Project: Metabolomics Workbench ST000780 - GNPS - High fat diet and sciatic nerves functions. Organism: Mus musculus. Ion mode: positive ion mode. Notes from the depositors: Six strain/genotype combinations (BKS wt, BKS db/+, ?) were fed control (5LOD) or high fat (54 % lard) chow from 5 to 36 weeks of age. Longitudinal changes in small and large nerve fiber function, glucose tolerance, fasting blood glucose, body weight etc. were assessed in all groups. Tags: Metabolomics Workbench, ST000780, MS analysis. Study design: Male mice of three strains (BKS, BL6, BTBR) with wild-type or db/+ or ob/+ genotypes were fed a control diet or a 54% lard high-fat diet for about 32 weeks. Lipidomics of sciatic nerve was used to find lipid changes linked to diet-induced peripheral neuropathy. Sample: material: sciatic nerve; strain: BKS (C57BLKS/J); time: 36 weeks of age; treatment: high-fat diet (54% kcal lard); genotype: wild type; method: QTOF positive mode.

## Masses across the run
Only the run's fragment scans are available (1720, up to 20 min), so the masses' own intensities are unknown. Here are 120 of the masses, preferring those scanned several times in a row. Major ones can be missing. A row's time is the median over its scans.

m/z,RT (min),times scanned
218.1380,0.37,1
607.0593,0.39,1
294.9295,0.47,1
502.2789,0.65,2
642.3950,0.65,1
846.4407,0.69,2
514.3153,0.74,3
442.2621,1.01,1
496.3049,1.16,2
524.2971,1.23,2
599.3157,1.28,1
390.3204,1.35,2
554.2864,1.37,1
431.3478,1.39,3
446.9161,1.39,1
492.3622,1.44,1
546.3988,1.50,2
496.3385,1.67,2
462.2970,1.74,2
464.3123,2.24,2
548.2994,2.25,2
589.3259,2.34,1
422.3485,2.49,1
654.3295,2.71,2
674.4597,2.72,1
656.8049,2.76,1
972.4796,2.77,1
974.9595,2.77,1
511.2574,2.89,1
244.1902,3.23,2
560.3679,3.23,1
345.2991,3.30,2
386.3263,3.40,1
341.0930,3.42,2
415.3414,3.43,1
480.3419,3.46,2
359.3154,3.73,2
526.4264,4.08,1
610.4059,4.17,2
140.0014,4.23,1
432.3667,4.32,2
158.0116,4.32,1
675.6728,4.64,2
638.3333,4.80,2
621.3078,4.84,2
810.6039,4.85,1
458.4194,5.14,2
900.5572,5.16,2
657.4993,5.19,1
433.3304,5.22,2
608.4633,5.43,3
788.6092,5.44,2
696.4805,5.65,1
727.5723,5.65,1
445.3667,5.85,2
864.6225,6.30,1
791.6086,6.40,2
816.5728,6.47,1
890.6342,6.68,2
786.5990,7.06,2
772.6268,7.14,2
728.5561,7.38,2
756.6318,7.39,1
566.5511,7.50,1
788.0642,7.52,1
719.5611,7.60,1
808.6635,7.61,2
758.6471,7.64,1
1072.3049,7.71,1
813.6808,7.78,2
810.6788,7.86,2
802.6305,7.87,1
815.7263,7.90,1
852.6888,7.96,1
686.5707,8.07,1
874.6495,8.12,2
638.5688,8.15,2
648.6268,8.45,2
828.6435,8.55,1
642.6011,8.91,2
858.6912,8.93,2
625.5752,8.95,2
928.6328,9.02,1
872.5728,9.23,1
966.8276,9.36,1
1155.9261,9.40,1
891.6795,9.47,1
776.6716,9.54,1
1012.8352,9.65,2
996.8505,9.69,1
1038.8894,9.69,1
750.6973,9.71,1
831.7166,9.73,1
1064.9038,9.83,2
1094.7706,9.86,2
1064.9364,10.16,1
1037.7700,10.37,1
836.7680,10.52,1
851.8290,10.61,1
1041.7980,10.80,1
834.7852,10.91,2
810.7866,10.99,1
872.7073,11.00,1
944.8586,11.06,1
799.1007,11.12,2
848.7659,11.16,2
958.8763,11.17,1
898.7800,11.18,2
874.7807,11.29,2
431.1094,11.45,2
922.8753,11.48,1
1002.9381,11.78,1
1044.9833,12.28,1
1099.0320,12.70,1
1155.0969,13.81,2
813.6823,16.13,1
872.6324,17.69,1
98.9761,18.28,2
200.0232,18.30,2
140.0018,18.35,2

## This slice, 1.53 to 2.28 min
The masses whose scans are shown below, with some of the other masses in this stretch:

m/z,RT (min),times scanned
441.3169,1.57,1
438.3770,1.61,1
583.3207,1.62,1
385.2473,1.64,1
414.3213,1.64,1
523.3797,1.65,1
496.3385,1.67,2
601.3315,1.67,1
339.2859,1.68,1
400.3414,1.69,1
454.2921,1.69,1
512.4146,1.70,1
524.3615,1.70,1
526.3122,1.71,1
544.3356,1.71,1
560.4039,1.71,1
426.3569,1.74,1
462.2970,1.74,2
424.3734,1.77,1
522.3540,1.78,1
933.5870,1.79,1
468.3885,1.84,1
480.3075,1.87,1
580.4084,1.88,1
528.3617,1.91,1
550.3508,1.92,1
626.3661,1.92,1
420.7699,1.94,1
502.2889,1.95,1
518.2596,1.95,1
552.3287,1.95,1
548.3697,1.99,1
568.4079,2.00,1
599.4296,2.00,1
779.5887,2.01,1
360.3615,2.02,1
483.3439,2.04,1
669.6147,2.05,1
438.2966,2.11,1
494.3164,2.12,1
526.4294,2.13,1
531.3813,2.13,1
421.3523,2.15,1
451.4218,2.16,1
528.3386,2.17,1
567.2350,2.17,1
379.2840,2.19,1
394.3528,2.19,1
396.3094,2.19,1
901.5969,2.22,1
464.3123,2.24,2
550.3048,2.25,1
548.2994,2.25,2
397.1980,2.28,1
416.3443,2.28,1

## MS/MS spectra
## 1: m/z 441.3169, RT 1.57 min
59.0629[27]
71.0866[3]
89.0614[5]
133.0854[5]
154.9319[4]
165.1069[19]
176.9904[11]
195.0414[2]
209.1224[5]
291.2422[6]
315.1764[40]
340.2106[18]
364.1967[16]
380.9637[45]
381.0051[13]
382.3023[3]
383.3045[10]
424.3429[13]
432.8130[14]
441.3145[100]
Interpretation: Ion formula probably C25H45O6+. This scan alone may not settle the call.

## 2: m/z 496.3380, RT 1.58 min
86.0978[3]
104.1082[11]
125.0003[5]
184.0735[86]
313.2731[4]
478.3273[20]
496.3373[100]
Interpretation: LPC 16:0, C24H50NO7P, [M+H]+; lysophosphatidylcholine by its class-specific fragments. Branching and the place of the chain on the backbone are not determined.
Peak formulas, by exact mass: 496.3373 C24H51NO7P+ precursor; 313.2731 C19H37O3+; 184.0735 C5H15NO4P+; 125.0003 C2H6O4P+; 104.1082 C5H14NO+

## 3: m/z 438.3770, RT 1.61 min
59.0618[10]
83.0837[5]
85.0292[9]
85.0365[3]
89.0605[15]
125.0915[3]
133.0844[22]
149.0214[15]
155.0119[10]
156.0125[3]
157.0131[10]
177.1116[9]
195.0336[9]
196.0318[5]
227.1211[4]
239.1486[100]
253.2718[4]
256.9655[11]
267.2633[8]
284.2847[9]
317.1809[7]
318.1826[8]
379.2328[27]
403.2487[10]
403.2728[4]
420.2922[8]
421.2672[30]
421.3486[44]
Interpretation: Ion formula probably C23H52NO6+. This scan alone may not settle the call.

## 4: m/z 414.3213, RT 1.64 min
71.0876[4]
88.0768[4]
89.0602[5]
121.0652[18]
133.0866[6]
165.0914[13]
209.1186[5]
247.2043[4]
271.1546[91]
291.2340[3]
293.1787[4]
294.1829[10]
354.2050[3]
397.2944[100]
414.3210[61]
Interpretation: The ion is C23H44NO5+. (p = 1.00).
Peak formulas, by exact mass: 414.3210 C23H44NO5+ precursor; 397.2944 C23H41O5+; 271.1546 C14H23O5+; 209.1186 C12H17O3+; 165.0914 C10H13O2+; 121.0652 C8H9O+

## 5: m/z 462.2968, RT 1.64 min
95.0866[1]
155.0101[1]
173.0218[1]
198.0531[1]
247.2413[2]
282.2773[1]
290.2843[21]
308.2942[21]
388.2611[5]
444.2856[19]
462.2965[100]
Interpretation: Level 3: related to LPE O-18:2, with -H2 (-2.0157 Da). So [M+H]+ of C23H44NO6P. Treat the relationship as a lead only.
Peak formulas, by exact mass: 462.2965 C23H45NO6P+ precursor; 444.2856 C23H43NO5P+; 388.2611 C20H39NO4P+; 308.2942 C20H38NO+; 290.2843 C20H36N+; 155.0101 C3H8O5P+; 95.0866 C7H11+

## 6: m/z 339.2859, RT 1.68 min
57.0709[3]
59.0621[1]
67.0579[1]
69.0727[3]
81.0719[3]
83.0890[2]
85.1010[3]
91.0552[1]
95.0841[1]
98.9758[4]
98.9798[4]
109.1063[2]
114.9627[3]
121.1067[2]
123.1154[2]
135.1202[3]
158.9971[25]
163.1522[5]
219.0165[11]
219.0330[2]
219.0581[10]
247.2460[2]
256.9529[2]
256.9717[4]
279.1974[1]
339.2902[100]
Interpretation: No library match. Formula: undetermined. Fragments with one fitting formula: 85.1010 C6H13+, 57.0709 C4H9+.

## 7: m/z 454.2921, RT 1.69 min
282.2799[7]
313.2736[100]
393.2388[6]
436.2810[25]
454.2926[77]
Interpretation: lysophosphatidylethanolamine; LPE 16:0; C21H44NO7P; [M+H]+. The spectrum gives chain length, not branching or attachment site.
Peak formulas, by exact mass: 454.2926 C21H45NO7P+ precursor; 436.2810 C21H43NO6P+; 393.2388 C19H38O6P+; 313.2736 C19H37O3+; 282.2799 C18H36NO+

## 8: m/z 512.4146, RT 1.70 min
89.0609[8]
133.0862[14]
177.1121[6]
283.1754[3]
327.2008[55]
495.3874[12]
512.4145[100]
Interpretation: C26H58NO8+; most likely C26H54O8 as [M+NH4]+. No structure assigned. (p = 0.97). Class: Organooxygen compounds.
Ranked candidates for C26H54O8 [M+NH4]+: Dodecylheptaglycol, CCCCCCCCCCCCOCCOCCOCCOCCOCCOCCOCCO (18%); CCCCCCCCCCC(C)OCCOCCOCCOCCOCCOCCOCCO (in silico) (7%); CCCCCCCC(CCCC)OCCOCCOCCOCCOCCOCCOCCO (6%); something else (69%)
Peak formulas, by exact mass: 512.4145 C26H58NO8+ precursor; 495.3874 C26H55O8+; 327.2008 C14H31O8+; 283.1754 C12H27O7+; 177.1121 C8H17O4+; 133.0862 C6H13O3+; 89.0609 C4H9O2+

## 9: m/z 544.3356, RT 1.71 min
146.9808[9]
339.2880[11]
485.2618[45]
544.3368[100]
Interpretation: The ion is C26H52NNaO7P+.

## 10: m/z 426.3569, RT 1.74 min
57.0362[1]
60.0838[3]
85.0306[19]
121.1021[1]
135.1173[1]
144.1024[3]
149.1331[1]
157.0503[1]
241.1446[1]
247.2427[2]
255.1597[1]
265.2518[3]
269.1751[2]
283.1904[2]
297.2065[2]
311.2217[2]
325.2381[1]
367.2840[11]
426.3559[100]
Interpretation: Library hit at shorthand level: CAR 18:1 | C25H47NO4 | [M+H]+. Class: acylcarnitine.
Peak formulas, by exact mass: 426.3559 C25H48NO4+ precursor; 367.2840 C22H39O4+; 311.2217 C18H31O4+; 297.2065 C17H29O4+; 283.1904 C16H27O4+; 269.1751 C15H25O4+; 265.2518 C18H33O+; 255.1597 C14H23O4+; 247.2427 C18H31+; 157.0503 C7H9O4+; 144.1024 C7H14NO2+; 135.1173 C10H15+; 121.1021 C9H13+

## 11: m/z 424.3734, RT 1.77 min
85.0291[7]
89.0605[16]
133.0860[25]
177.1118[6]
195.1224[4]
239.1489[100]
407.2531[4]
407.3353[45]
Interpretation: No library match. Formula: undetermined. Fragments with one fitting formula: 89.0605 C4H9O2+, 85.0291 C4H5O2+. Commonly read as 89.0605 (polyethylene glycol unit), though other structures fit.

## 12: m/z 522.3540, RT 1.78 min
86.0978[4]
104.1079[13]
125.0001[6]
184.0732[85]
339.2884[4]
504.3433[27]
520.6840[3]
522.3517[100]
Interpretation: LPC 18:1, C26H52NO7P, [M+H]+; lysophosphatidylcholine by its class-specific fragments.
Peak formulas, by exact mass: 522.3517 C26H53NO7P+ precursor; 504.3433 C26H51NO6P+; 339.2884 C21H39O3+; 184.0732 C5H15NO4P+; 125.0001 C2H6O4P+; 104.1079 C5H14NO+

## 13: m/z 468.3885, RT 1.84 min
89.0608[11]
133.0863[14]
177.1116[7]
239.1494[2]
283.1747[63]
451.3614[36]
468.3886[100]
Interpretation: C24H54NO7+; most likely C24H50O7 as [M+NH4]+. No structure assigned. (p = 0.98). Class: Organooxygen compounds.
Ranked candidates for C24H50O7 [M+NH4]+: Hexaethylene glycol monododecyl ether, CCCCCCCCCCCCOCCOCCOCCOCCOCCOCCO (45%); CCCCCCCCCCC(C)OCCOCCOCCOCCOCCOCCO (in silico) (4%); CCCCCCCC(CCCC)OCCOCCOCCOCCOCCOCCO (3%); something else (48%)
Peak formulas, by exact mass: 468.3886 C24H54NO7+ precursor; 451.3614 C24H51O7+; 283.1747 C12H27O7+

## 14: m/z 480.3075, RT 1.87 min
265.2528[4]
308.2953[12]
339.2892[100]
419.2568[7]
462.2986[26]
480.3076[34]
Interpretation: [M+H]+ of LPE 18:1, C23H46NO7P (rule-based lipid annotation).
Peak formulas, by exact mass: 480.3076 C23H47NO7P+ precursor; 462.2986 C23H45NO6P+; 419.2568 C21H40O6P+; 339.2892 C21H39O3+; 308.2953 C20H38NO+

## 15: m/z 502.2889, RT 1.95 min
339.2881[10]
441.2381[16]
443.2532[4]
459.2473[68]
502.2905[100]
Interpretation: Elutes with scan 14, and together they fit one molecule, C23H46NO7P, as [M+H]+ there and [M+Na]+ here. [M+Na]+ of LPE 18:1, C23H46NO7P; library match, given at the level the spectrum supports. The chain is known only by its carbons and double bonds. Class: lysophosphatidylethanolamine.
Peak formulas, by exact mass: 502.2905 C23H46NNaO7P+ precursor; 459.2473 C21H41NaO7P+; 441.2381 C21H39NaO6P+

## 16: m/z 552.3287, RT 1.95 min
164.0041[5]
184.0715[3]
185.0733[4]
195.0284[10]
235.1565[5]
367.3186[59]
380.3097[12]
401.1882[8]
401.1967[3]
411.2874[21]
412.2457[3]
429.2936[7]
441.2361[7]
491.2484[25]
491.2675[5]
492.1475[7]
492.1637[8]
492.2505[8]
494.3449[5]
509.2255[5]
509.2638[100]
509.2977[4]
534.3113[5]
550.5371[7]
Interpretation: Ion formula probably C26H51NO9P+.

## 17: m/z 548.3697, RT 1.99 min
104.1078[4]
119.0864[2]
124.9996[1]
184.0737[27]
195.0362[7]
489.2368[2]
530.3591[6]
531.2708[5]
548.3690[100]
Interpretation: Lipid: LPC 20:2 (C28H54NO7P, [M+H]+).
Peak formulas, by exact mass: 548.3690 C28H55NO7P+ precursor; 530.3591 C28H53NO6P+; 184.0737 C5H15NO4P+; 119.0864 C9H11+; 104.1078 C5H14NO+

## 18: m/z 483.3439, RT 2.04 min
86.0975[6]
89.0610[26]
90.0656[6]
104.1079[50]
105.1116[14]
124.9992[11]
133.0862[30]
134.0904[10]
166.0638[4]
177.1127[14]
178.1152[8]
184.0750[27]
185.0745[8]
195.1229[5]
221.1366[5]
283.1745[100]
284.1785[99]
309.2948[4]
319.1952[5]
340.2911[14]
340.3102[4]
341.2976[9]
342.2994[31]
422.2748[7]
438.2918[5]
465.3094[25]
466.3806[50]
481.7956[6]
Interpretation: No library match. Formula: undetermined. Fragments with one fitting formula: 104.1079 C5H14NO+, 86.0975 C5H12N+. Commonly read as 104.1079 (choline), though other structures fit.

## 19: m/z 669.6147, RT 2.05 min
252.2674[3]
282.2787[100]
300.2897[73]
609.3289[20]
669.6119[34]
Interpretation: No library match. Formula candidates: C40H81N2O5+, score 0.13.

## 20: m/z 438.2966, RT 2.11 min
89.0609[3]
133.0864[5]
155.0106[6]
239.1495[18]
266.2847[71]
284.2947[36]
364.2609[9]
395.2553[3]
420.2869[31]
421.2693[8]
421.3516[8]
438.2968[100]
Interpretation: Tentative: LPE O-16:1 (C21H44NO6P, [M+H]+). The chain is known only by its carbons and double bonds. Compound class: ether lysophosphatidylethanolamine.
Peak formulas, by exact mass: 438.2968 C21H45NO6P+ precursor; 420.2869 C21H43NO5P+; 364.2609 C18H39NO4P+; 284.2947 C18H38NO+; 266.2847 C18H36N+; 155.0106 C3H8O5P+

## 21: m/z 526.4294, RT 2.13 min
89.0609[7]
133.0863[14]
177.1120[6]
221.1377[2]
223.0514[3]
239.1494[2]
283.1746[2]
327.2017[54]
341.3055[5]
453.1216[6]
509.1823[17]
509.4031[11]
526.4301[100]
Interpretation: C27H60NO8+; most likely C27H56O8 as [M+NH4]+. No structure assigned. (p = 0.92). Class: Organooxygen compounds.
Peak formulas, by exact mass: 526.4301 C27H60NO8+ precursor; 509.4031 C27H57O8+; 327.2017 C14H31O8+

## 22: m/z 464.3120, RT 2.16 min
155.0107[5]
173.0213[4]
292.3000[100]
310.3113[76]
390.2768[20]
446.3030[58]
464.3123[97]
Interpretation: The ion is C23H47NO6P+. (p = 1.00). Class: Glycerophospholipids.
Peak formulas, by exact mass: 464.3123 C23H47NO6P+ precursor; 446.3030 C23H45NO5P+; 390.2768 C20H41NO4P+; 310.3113 C20H40NO+; 292.3000 C20H38N+; 173.0213 C3H10O6P+; 155.0107 C3H8O5P+

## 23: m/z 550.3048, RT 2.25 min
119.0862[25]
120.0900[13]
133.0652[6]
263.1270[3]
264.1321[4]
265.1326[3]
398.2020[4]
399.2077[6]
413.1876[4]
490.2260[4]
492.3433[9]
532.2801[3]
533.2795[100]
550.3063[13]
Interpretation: Ion formula probably C33H42NO6+. What was isolated is the M+2 isotope of that ion. (p = 0.68)

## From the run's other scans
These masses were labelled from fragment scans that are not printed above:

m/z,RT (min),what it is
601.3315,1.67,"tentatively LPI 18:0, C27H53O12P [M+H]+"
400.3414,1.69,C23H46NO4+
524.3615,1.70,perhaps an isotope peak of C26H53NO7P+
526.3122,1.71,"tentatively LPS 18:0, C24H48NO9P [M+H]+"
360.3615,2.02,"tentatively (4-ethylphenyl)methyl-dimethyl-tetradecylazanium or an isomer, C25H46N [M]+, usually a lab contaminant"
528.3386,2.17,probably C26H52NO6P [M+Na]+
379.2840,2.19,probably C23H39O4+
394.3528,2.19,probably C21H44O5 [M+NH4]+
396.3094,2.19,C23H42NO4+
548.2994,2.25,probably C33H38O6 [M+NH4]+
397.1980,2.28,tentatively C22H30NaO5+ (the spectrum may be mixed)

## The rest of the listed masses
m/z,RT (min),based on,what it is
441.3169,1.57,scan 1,tentatively C25H45O6+
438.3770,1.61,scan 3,tentatively C23H52NO6+
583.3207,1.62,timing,probably [M+H-H2O]+ of the molecule that gives 601.3315 (tentatively LPI 18:0)
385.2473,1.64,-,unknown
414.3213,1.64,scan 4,C23H44NO5+
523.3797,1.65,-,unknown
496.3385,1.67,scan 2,"LPC 16:0, C24H50NO7P [M+H]+"
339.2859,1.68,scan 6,unknown
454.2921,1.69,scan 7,"LPE 16:0, C21H44NO7P [M+H]+"
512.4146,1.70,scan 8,probably C26H54O8 [M+NH4]+
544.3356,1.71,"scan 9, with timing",probably [M+Na]+ of the molecule that gives 522.3540 (LPC 18:1)
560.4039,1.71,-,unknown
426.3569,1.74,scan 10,"putatively CAR 18:1, C25H47NO4 [M+H]+"
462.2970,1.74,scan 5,probably C23H44NO6P [M+H]+
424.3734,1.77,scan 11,unknown
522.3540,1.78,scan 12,"LPC 18:1, C26H52NO7P [M+H]+"
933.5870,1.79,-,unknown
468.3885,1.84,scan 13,probably C24H50O7 [M+NH4]+
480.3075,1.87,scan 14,"LPE 18:1, C23H46NO7P [M+H]+"
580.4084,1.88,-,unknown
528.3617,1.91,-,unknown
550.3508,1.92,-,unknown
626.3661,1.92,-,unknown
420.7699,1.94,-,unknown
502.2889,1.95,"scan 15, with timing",probably [M+Na]+ of the molecule that gives 480.3075 (LPE 18:1)
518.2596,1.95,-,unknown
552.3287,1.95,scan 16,tentatively C26H51NO9P+
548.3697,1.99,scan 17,"LPC 20:2, C28H54NO7P [M+H]+"
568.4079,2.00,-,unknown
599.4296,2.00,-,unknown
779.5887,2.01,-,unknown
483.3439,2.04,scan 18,unknown
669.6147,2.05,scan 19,unknown
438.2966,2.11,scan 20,"tentatively LPE O-16:1 or an isomer, C21H44NO6P [M+H]+"
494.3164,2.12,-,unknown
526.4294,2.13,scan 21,probably C27H56O8 [M+NH4]+
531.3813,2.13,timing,probably [M+Na]+ of the molecule that gives 526.4294 (C27H56O8)
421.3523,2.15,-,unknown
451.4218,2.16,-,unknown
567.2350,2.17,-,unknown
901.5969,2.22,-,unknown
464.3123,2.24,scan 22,C23H47NO6P+
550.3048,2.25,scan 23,perhaps an isotope peak of C33H42NO6+
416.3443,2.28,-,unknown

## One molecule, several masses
- At 1.67 min, 2 masses probably come from one molecule, tentatively LPI 18:0 (C27H53O12P): 601.3315 [M+H]+ and 583.3207 [M+H-H2O]+.
- At 1.78 min, 2 masses probably come from one molecule, LPC 18:1 (C26H52NO7P): 522.3540 [M+H]+ and 544.3356 [M+Na]+.
- At 1.87 min, 2 masses probably come from one molecule, LPE 18:1 (C23H46NO7P): 480.3075 [M+H]+ and 502.2889 [M+Na]+.
- At 2.13 min, 2 masses probably come from one molecule, C27H56O8: 526.4294 [M+NH4]+ and 531.3813 [M+Na]+.